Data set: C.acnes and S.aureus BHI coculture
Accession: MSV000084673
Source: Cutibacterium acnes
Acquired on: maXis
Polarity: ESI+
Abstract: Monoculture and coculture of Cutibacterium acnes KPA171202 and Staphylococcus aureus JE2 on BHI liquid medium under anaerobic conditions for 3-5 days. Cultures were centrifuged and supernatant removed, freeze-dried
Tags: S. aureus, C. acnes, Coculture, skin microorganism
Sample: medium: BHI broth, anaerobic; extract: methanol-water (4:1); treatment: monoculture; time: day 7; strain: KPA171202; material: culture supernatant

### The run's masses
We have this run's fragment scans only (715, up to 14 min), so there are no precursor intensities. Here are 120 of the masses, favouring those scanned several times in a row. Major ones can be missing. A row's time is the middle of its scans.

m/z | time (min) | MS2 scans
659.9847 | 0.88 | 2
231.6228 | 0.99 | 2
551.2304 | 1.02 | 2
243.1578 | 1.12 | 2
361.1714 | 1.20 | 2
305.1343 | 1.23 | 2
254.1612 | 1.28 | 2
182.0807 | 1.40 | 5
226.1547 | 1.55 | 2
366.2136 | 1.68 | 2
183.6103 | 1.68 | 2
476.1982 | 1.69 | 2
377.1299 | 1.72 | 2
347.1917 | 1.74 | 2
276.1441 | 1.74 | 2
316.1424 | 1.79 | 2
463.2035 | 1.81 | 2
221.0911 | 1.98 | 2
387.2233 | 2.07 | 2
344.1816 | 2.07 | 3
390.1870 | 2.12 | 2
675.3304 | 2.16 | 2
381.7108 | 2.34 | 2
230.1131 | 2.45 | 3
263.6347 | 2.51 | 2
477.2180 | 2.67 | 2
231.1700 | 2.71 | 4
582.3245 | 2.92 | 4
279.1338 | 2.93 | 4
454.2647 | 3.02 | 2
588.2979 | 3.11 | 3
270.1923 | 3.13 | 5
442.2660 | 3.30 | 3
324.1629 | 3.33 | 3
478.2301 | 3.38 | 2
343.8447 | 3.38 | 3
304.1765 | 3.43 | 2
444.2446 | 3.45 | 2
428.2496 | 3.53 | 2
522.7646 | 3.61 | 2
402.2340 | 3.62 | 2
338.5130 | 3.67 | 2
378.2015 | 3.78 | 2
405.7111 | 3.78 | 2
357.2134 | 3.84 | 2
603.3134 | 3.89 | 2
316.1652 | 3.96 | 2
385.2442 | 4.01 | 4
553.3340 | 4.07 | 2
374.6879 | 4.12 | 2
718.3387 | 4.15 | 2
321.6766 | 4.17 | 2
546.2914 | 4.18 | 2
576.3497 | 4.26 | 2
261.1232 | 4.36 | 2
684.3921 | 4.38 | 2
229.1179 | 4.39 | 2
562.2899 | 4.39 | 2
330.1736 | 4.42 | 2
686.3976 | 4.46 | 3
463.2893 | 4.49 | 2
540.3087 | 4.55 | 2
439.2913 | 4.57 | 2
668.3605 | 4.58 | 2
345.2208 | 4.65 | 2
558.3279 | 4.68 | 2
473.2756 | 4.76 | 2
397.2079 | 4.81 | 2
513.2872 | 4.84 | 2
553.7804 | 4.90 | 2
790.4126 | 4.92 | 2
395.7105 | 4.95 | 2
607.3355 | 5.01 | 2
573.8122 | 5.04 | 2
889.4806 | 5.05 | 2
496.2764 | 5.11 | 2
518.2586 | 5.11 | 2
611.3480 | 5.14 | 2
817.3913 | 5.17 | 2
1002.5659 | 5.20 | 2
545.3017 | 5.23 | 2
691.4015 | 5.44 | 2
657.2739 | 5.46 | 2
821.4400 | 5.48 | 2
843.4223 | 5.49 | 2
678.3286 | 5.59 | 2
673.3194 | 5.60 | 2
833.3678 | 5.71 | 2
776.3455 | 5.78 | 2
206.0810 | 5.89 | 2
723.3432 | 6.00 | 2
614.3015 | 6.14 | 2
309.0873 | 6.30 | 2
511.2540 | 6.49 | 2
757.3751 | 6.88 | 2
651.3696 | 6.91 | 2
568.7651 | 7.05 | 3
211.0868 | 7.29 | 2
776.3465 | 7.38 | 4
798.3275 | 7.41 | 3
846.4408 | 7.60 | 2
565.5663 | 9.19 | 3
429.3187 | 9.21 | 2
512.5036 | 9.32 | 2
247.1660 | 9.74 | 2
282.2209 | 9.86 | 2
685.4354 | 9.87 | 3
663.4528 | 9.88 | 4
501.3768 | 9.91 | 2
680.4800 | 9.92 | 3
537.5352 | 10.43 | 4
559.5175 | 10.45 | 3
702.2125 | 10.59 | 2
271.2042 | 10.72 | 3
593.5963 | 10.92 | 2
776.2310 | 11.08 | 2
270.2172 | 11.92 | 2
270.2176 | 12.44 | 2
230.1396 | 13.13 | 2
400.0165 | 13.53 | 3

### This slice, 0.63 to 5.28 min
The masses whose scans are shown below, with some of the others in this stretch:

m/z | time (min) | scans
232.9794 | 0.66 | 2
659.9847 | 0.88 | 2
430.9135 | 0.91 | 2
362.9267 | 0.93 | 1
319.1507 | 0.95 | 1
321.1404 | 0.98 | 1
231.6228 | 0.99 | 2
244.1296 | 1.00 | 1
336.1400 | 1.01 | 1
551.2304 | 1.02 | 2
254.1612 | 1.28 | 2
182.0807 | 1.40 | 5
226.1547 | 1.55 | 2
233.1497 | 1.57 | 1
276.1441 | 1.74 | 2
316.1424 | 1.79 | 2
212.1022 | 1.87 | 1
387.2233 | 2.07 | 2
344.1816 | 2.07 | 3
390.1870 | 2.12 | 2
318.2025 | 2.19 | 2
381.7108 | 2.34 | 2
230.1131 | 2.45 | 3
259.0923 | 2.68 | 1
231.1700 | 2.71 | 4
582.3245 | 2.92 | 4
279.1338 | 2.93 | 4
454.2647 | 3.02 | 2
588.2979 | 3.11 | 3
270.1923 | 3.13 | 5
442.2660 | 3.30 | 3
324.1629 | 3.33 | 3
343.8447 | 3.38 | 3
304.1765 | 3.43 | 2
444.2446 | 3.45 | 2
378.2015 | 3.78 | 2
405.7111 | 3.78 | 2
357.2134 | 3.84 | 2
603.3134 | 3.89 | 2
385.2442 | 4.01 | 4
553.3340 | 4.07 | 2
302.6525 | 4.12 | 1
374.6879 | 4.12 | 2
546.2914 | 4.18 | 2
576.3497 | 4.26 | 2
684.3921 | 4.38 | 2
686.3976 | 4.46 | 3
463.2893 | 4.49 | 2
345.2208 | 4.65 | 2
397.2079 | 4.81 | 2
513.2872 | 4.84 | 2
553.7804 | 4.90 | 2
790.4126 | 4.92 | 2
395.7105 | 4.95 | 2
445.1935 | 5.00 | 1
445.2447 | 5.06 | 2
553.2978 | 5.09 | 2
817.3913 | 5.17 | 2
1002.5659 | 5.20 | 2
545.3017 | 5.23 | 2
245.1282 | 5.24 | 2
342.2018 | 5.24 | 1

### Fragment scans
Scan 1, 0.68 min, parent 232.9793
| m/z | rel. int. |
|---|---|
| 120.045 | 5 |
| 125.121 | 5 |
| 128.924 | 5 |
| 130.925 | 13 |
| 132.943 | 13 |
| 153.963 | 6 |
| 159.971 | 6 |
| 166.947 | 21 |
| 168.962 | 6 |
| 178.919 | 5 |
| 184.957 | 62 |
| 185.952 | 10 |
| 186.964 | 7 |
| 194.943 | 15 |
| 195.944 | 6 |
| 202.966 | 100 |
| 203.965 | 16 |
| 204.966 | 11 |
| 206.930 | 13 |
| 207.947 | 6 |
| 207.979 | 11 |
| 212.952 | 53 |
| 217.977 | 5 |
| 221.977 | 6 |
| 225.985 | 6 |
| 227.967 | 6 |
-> Likely inorganic or metal-containing ion. (p = 0.80)

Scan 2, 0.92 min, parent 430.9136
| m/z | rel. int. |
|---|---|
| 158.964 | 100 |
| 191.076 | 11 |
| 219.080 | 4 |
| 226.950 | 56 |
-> Likely salt cluster ion. (p = 0.95)

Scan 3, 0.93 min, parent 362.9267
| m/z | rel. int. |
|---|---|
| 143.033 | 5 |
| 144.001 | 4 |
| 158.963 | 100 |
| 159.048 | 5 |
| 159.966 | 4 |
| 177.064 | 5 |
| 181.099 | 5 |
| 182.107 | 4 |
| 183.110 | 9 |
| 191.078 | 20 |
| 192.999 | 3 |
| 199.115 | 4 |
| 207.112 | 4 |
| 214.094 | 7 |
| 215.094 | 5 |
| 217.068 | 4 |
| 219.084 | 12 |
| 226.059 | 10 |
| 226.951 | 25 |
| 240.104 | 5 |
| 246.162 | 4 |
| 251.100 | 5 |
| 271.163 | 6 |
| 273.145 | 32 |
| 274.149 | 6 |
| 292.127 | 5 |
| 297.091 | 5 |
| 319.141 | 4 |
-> Ion formula probably C11H6Cl3N4O2S+. (p = 0.57).
Peak formulas, by exact mass: 158.963 C6H3Cl2N+•

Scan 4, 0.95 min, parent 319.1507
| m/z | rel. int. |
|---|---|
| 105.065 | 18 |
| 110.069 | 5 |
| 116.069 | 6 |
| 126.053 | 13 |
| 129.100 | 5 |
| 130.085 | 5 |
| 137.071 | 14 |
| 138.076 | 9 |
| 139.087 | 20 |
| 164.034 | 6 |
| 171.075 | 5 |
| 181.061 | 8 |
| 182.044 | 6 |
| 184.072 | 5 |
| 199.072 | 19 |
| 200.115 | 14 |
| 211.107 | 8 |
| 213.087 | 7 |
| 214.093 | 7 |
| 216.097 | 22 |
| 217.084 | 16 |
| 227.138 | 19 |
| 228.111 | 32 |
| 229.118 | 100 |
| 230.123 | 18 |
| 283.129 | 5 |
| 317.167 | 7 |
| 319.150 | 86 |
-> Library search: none. Ranked ion formulas (unconfirmed): C14H19N6O3+, score 0.13. Neutral losses: C6H12O6 to 139.087. By mass alone: 137.071 C7H9N2O+, 105.065 C3H9N2O2+.

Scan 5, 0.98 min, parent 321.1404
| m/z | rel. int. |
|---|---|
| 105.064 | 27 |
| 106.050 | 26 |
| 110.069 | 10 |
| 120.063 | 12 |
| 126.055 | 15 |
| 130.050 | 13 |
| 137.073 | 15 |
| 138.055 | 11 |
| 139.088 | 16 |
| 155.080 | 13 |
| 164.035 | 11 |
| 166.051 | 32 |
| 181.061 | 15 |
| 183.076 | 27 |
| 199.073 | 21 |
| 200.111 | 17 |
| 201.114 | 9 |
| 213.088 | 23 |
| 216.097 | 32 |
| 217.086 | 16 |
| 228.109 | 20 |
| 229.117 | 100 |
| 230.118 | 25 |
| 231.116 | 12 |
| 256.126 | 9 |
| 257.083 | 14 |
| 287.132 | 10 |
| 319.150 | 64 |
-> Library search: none. No confident formula. By mass alone: 138.055 C7H8NO2+, 126.055 C6H8NO2+, 106.050 C3H8NO3+.

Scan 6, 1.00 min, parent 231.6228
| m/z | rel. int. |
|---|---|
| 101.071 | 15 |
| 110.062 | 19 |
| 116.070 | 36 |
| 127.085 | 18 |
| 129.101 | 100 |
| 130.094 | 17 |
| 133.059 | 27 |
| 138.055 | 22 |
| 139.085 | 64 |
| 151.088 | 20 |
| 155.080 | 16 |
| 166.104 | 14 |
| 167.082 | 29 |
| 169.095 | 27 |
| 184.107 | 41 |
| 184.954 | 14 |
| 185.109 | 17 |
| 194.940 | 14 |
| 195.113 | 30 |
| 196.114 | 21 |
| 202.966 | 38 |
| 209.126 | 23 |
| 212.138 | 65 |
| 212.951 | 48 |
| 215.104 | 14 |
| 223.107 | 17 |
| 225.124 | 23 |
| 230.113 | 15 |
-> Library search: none. No confident formula.

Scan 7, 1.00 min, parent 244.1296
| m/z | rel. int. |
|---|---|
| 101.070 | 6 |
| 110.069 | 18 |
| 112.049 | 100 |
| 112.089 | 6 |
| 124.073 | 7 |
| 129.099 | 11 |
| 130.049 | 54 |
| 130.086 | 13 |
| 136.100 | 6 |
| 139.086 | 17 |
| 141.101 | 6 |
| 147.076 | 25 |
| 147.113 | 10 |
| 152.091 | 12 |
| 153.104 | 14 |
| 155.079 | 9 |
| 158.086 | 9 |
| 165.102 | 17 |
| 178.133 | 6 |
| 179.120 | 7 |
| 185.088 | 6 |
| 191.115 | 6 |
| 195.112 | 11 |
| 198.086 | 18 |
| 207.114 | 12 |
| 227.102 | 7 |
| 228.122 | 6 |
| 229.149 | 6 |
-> [M+H]+ of C10H17N3O4; a weak lead is Pro-Gln, NC(=O)CCC(NC(=O)C1CCCN1)C(=O)O or something close to it. (p = 0.67). Class: Carboxylic acids and derivatives. This scan alone may not settle the call.
Chance of each structure for C10H17N3O4 [M+H]+: Pro-Gln, NC(=O)CCC(NC(=O)C1CCCN1)C(=O)O: 0.37; something else: 0.63
Peak formulas, by exact mass: 227.102 C10H15N2O4+ (loss of NH3); 198.086 C8H12N3O3+ (loss of C2H6O); 165.102 C9H13N2O+ (loss of CH5NO3); 152.091 C5H14NO4+ (loss of C5H4N2); 147.113 C6H15N2O2+ (loss of C4H3NO2); 147.076 C5H11N2O3+ (loss of C5H7NO); 141.101 C7H13N2O+; 139.086 C7H11N2O+; 130.086 C6H12NO2+; 130.049 C5H8NO3+; 112.049 C4H6N3O+; 101.070 C4H9N2O+

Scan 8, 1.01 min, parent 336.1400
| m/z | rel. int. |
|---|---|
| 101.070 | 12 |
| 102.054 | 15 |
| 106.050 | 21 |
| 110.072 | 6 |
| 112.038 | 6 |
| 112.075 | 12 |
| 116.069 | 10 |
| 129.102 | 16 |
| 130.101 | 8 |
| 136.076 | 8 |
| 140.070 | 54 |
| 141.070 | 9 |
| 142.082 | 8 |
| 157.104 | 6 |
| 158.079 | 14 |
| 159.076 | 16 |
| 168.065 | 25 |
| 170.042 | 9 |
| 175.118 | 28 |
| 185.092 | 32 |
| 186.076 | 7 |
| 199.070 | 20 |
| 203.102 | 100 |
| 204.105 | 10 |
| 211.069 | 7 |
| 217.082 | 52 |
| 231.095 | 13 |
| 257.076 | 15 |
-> [M+H]+ of C12H21N3O8; a weak lead is Thr-Glu-Ser, CC(O)C(N)C(=O)NC(CCC(=O)O)C(=O)NC(CO)C(=O)O or something close to it. (p = 0.51). Class: Polypeptides.
Chance of each structure for C12H21N3O8 [M+H]+: Thr-Glu-Ser, CC(O)C(N)C(=O)NC(CCC(=O)O)C(=O)NC(CO)C(=O)O: 0.37; something else: 0.63
Peak formulas, by exact mass: 257.076 C10H13N2O6+; 217.082 C8H13N2O5+; 203.102 C8H15N2O4+; 199.070 C8H11N2O4+; 185.092 C8H13N2O3+; 168.065 C8H10NO3+; 159.076 C6H11N2O3+; 141.070 C11H9+; 140.070 C7H10NO2+; 136.076 C8H10NO+; 129.102 C6H13N2O+; 116.069 C5H10NO2+; 112.075 C6H10NO+; 102.054 C4H8NO2+; 101.070 C4H9N2O+

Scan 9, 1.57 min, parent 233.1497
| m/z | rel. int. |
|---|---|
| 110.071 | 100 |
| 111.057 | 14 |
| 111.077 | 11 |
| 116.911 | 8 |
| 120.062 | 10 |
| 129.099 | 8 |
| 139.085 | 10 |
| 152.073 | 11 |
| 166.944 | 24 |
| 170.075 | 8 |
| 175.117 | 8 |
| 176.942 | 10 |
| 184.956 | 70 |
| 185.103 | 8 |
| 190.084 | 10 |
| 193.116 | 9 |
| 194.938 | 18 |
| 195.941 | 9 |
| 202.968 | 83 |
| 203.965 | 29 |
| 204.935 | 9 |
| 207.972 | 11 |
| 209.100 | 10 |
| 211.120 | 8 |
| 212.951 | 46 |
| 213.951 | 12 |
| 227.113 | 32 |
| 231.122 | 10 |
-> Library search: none. No confident formula. By mass alone: 110.071 C5H8N3+. Commonly read as 110.071 (histidine immonium), though other structures fit.

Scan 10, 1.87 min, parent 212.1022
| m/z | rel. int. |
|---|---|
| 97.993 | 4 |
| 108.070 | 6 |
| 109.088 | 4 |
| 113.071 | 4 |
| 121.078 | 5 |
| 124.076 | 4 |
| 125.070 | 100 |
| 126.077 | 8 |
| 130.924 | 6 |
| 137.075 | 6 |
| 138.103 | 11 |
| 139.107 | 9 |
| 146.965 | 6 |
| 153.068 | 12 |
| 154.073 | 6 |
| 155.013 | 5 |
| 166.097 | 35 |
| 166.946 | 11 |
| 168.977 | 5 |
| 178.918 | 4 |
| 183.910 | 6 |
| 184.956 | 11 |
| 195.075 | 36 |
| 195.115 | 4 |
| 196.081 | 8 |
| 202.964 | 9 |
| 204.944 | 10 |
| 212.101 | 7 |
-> Likely formula C9H13N3O3 ([M+H]+, ion C9H14N3O3+). (p = 0.87). Class: Carboxylic acids and derivatives.
Peak formulas, by exact mass: 212.101 C9H14N3O3+ (precursor); 195.075 C9H11N2O3+ (loss of NH3); 166.097 C8H12N3O+ (loss of CH2O2); 125.070 C6H9N2O+ (loss of C3H5NO2); 124.076 C7H10NO+ (loss of C2H4N2O2); 113.071 C5H9N2O+ (loss of C4H5NO2)

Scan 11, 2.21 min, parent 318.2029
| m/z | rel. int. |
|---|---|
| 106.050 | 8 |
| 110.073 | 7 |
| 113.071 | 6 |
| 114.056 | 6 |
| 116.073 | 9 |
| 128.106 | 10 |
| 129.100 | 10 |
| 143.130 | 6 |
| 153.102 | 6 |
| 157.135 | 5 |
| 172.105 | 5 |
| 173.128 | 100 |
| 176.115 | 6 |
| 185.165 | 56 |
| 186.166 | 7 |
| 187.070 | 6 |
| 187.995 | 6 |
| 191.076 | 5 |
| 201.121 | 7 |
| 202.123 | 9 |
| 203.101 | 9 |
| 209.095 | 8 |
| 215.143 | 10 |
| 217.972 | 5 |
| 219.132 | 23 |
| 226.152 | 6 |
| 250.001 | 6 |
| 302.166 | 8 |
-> Likely formula C14H27N3O5 ([M+H]+, ion C14H28N3O5+). This scan alone may not settle the call. (p = 0.77).
Chance of each structure for C14H27N3O5 [M+H]+: Ser-Leu-Val, CC(C)CC(NC(=O)C(N)CO)C(=O)NC(C(=O)O)C(C)C: 0.27; Val-Leu-Ser, CC(C)CC(NC(=O)C(N)C(C)C)C(=O)NC(CO)C(=O)O: 0.07; Ser-Ile-Val, CCC(C)C(NC(=O)C(N)CO)C(=O)NC(C(=O)O)C(C)C: 0.03; something else: 0.63
Peak formulas, by exact mass: 219.132 C9H19N2O4+ (loss of C5H9NO); 203.101 C8H15N2O4+; 187.070 C7H11N2O4+; 185.165 C10H21N2O+; 173.128 C8H17N2O2+; 153.102 C8H13N2O+; 128.106 C7H14NO+; 113.071 C5H9N2O+; 106.050 C3H8NO3+

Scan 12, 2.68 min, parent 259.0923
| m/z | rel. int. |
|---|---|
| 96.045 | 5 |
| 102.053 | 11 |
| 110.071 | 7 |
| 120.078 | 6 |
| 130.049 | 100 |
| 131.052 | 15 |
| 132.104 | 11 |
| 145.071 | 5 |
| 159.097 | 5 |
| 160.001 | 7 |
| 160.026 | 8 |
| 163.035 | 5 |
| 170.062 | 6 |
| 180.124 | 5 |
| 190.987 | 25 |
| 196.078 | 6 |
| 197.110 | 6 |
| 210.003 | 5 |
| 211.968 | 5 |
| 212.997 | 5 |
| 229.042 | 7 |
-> Ion formula probably C10H15N2O6+. (p = 0.70). Class: Carboxylic acids and derivatives.
Peak formulas, by exact mass: 163.035 C4H7N2O5+ (loss of C6H8O); 130.049 C5H8NO3+; 96.045 C5H6NO+

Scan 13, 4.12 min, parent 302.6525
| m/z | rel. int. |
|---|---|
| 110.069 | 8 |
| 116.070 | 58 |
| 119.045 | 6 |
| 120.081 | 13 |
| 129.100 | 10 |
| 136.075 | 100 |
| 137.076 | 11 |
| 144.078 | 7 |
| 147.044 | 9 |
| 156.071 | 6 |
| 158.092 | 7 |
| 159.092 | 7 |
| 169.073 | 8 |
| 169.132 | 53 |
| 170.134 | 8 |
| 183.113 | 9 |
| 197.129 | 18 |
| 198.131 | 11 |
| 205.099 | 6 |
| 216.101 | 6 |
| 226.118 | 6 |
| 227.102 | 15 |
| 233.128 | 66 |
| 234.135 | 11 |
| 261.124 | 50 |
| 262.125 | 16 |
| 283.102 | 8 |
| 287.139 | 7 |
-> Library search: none. No confident formula.

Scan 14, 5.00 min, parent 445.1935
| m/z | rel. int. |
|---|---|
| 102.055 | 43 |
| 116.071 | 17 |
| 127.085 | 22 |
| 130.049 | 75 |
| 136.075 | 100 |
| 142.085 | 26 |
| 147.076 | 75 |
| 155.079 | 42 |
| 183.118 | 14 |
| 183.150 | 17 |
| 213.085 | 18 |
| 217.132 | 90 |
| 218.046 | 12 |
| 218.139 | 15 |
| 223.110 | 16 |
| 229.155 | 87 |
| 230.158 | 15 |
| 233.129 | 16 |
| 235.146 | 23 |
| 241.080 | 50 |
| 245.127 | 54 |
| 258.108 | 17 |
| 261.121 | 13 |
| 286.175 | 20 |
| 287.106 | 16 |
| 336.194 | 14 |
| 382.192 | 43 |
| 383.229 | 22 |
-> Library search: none. No confident formula. By mass alone: 136.075 C8H10NO+, 130.049 C5H8NO3+, 102.055 C4H8NO2+. Commonly read as 136.075 (tyrosine immonium), though other structures fit.

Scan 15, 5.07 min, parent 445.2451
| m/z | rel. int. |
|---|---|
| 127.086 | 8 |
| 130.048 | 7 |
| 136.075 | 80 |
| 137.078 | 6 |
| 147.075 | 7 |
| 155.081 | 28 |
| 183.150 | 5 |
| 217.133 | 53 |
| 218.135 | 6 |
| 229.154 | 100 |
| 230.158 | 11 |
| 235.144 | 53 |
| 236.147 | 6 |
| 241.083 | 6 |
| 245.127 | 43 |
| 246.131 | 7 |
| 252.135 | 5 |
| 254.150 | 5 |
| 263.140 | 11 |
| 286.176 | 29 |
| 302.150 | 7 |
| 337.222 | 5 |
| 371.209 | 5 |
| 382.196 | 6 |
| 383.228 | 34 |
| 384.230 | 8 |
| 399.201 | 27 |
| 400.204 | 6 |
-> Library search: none. No confident formula. Neutral losses: C2H6O to 399.201. By mass alone: 155.081 C7H11N2O2+.

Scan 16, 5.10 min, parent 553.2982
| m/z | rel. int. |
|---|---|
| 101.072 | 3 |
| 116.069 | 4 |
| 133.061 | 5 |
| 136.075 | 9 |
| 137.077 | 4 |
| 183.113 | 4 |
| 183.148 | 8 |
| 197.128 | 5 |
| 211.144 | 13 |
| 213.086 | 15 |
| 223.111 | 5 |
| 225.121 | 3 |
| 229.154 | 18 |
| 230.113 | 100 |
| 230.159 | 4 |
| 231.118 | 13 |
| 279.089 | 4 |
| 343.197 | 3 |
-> Ion formula probably C25H41N6O8+. (p = 0.74).
Peak formulas, by exact mass: 230.113 C9H16N3O4+; 229.154 C11H21N2O3+; 223.111 C16H15O+; 211.144 C11H19N2O2+; 197.128 C10H17N2O2+; 183.148 C10H19N2O+; 136.075 C8H10NO+

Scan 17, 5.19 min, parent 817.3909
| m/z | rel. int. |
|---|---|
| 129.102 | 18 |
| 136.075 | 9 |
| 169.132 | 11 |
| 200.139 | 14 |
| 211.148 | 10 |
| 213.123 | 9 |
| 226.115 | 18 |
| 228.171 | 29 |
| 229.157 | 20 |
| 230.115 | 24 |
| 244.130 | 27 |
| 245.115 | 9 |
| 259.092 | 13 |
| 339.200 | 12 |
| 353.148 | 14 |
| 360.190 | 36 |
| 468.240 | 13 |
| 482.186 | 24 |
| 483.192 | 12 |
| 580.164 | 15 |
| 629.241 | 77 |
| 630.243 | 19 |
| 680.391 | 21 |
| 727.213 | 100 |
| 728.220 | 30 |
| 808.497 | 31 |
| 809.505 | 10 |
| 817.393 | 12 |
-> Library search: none. No confident formula. By mass alone: 129.102 C6H13N2O+.

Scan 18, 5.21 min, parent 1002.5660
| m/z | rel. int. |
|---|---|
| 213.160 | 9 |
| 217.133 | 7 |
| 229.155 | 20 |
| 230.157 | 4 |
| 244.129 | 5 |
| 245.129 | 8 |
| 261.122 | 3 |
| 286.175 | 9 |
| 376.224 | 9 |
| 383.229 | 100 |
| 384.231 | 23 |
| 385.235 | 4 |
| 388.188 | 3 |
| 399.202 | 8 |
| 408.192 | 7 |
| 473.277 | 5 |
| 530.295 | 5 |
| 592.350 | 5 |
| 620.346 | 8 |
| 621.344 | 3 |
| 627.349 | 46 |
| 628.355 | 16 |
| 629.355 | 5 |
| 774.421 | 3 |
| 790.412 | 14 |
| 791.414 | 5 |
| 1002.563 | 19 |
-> Likely formula C52H75N9O11 ([M+H]+, ion C52H76N9O11+). (p = 0.88).
Peak formulas, by exact mass: 1002.563 C52H76N9O11+ (precursor); 383.229 C19H27N8O+; 244.129 C11H14N7+; 217.133 C13H17N2O+; 213.160 C11H21N2O2+

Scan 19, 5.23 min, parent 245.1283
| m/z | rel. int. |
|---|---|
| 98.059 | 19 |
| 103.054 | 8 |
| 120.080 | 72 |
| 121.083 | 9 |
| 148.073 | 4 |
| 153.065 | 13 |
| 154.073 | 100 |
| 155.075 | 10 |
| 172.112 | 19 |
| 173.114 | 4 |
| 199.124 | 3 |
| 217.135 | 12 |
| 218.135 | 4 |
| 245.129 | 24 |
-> [M+H]+ of C14H16N2O2; probably cyclo(L-Phe-D-Pro), O=C1NC(Cc2ccccc2)C(=O)N2CCCC12 or a near isomer. (p = 0.84). Class: Carboxylic acids and derivatives.
Peak formulas, by exact mass: 245.129 C14H17N2O2+ (precursor); 154.073 C7H10N2O2+•; 153.065 C7H9N2O2+ (loss of C7H8); 120.080 C8H10N+; 103.054 C8H7+; 98.059 C5H8NO+

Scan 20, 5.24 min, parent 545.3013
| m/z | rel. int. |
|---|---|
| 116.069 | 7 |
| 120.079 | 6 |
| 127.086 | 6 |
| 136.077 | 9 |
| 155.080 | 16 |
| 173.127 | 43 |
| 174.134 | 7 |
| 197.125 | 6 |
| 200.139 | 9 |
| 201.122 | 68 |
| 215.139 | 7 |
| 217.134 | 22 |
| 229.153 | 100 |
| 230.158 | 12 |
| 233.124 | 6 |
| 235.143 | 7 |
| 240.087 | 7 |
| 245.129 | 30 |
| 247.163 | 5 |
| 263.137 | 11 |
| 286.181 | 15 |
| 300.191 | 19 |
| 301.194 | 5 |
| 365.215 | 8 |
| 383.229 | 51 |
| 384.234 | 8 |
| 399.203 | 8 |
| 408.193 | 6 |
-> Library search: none. No confident formula. By mass alone: 174.134 C6H16N5O+, 127.086 C6H11N2O+.

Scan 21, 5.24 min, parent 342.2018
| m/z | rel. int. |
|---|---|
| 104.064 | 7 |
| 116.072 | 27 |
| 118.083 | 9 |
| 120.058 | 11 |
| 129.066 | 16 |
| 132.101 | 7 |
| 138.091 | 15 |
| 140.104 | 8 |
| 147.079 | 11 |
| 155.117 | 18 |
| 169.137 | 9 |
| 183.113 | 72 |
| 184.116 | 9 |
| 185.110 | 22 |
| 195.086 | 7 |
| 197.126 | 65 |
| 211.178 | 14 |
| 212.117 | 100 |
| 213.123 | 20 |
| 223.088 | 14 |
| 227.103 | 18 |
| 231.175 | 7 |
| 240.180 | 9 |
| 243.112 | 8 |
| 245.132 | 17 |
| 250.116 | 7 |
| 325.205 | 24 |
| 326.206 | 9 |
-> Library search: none. No confident formula. By mass alone: 155.117 C8H15N2O+, 138.091 C8H12NO+.

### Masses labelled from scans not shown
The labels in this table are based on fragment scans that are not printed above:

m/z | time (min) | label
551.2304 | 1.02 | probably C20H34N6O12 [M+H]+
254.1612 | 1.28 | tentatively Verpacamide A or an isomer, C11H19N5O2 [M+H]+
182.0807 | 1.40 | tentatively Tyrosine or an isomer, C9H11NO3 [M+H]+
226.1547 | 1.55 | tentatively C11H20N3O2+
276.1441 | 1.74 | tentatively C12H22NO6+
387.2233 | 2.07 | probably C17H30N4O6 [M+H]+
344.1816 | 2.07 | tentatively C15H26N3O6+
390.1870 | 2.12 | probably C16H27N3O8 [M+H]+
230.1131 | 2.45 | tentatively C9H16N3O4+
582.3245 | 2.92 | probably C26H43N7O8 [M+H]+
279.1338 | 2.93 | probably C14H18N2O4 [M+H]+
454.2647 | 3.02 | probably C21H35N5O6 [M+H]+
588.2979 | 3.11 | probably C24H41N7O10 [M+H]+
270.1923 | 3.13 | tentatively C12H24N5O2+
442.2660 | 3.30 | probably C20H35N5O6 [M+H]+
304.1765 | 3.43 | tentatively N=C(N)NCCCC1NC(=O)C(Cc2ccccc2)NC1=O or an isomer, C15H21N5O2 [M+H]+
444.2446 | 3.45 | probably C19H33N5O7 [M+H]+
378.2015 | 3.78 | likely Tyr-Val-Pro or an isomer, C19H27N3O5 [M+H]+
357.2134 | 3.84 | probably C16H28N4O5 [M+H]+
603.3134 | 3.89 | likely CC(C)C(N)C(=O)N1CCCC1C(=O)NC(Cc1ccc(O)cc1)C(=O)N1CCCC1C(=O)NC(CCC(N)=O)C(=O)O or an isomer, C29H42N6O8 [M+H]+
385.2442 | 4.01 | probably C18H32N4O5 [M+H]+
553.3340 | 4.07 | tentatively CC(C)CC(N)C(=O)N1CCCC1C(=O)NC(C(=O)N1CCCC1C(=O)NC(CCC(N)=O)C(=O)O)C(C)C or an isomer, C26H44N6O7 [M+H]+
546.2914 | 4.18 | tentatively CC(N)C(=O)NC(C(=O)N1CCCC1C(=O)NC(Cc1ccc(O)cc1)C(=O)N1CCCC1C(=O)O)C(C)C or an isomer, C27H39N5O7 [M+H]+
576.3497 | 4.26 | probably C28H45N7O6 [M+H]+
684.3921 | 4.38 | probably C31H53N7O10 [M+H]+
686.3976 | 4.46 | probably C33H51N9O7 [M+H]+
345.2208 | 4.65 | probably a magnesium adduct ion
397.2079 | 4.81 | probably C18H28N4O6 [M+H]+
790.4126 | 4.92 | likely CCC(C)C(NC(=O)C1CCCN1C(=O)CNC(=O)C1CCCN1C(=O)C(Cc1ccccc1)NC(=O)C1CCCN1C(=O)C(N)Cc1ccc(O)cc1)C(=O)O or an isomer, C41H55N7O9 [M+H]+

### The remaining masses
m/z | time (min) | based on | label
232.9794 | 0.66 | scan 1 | probably an inorganic or metal-containing ion
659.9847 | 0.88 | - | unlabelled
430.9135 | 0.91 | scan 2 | probably a salt cluster ion
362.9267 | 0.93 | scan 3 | tentatively C11H6Cl3N4O2S+
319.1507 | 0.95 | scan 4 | unlabelled
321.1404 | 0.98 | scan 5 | unlabelled
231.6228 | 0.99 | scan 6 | unlabelled
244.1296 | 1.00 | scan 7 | tentatively Pro-Gln or an isomer, C10H17N3O4 [M+H]+
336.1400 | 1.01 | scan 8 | tentatively Thr-Glu-Ser or an isomer, C12H21N3O8 [M+H]+
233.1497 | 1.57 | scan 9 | unlabelled
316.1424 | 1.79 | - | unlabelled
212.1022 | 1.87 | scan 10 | probably C9H13N3O3 [M+H]+
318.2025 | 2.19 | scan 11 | probably C14H27N3O5 [M+H]+
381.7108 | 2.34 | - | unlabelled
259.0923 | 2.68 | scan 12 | tentatively C10H15N2O6+
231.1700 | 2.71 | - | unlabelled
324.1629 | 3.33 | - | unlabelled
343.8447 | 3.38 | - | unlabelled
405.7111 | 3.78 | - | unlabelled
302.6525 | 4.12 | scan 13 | unlabelled
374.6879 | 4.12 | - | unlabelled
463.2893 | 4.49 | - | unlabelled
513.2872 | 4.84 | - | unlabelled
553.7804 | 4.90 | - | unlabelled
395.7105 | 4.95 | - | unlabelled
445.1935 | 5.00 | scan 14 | unlabelled
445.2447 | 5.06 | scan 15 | unlabelled
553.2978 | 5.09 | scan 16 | tentatively C25H41N6O8+
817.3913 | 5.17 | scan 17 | unlabelled
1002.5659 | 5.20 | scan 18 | probably C52H75N9O11 [M+H]+
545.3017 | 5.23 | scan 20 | unlabelled
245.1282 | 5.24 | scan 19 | likely cyclo(L-Phe-D-Pro) or an isomer, C14H16N2O2 [M+H]+
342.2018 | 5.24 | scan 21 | unlabelled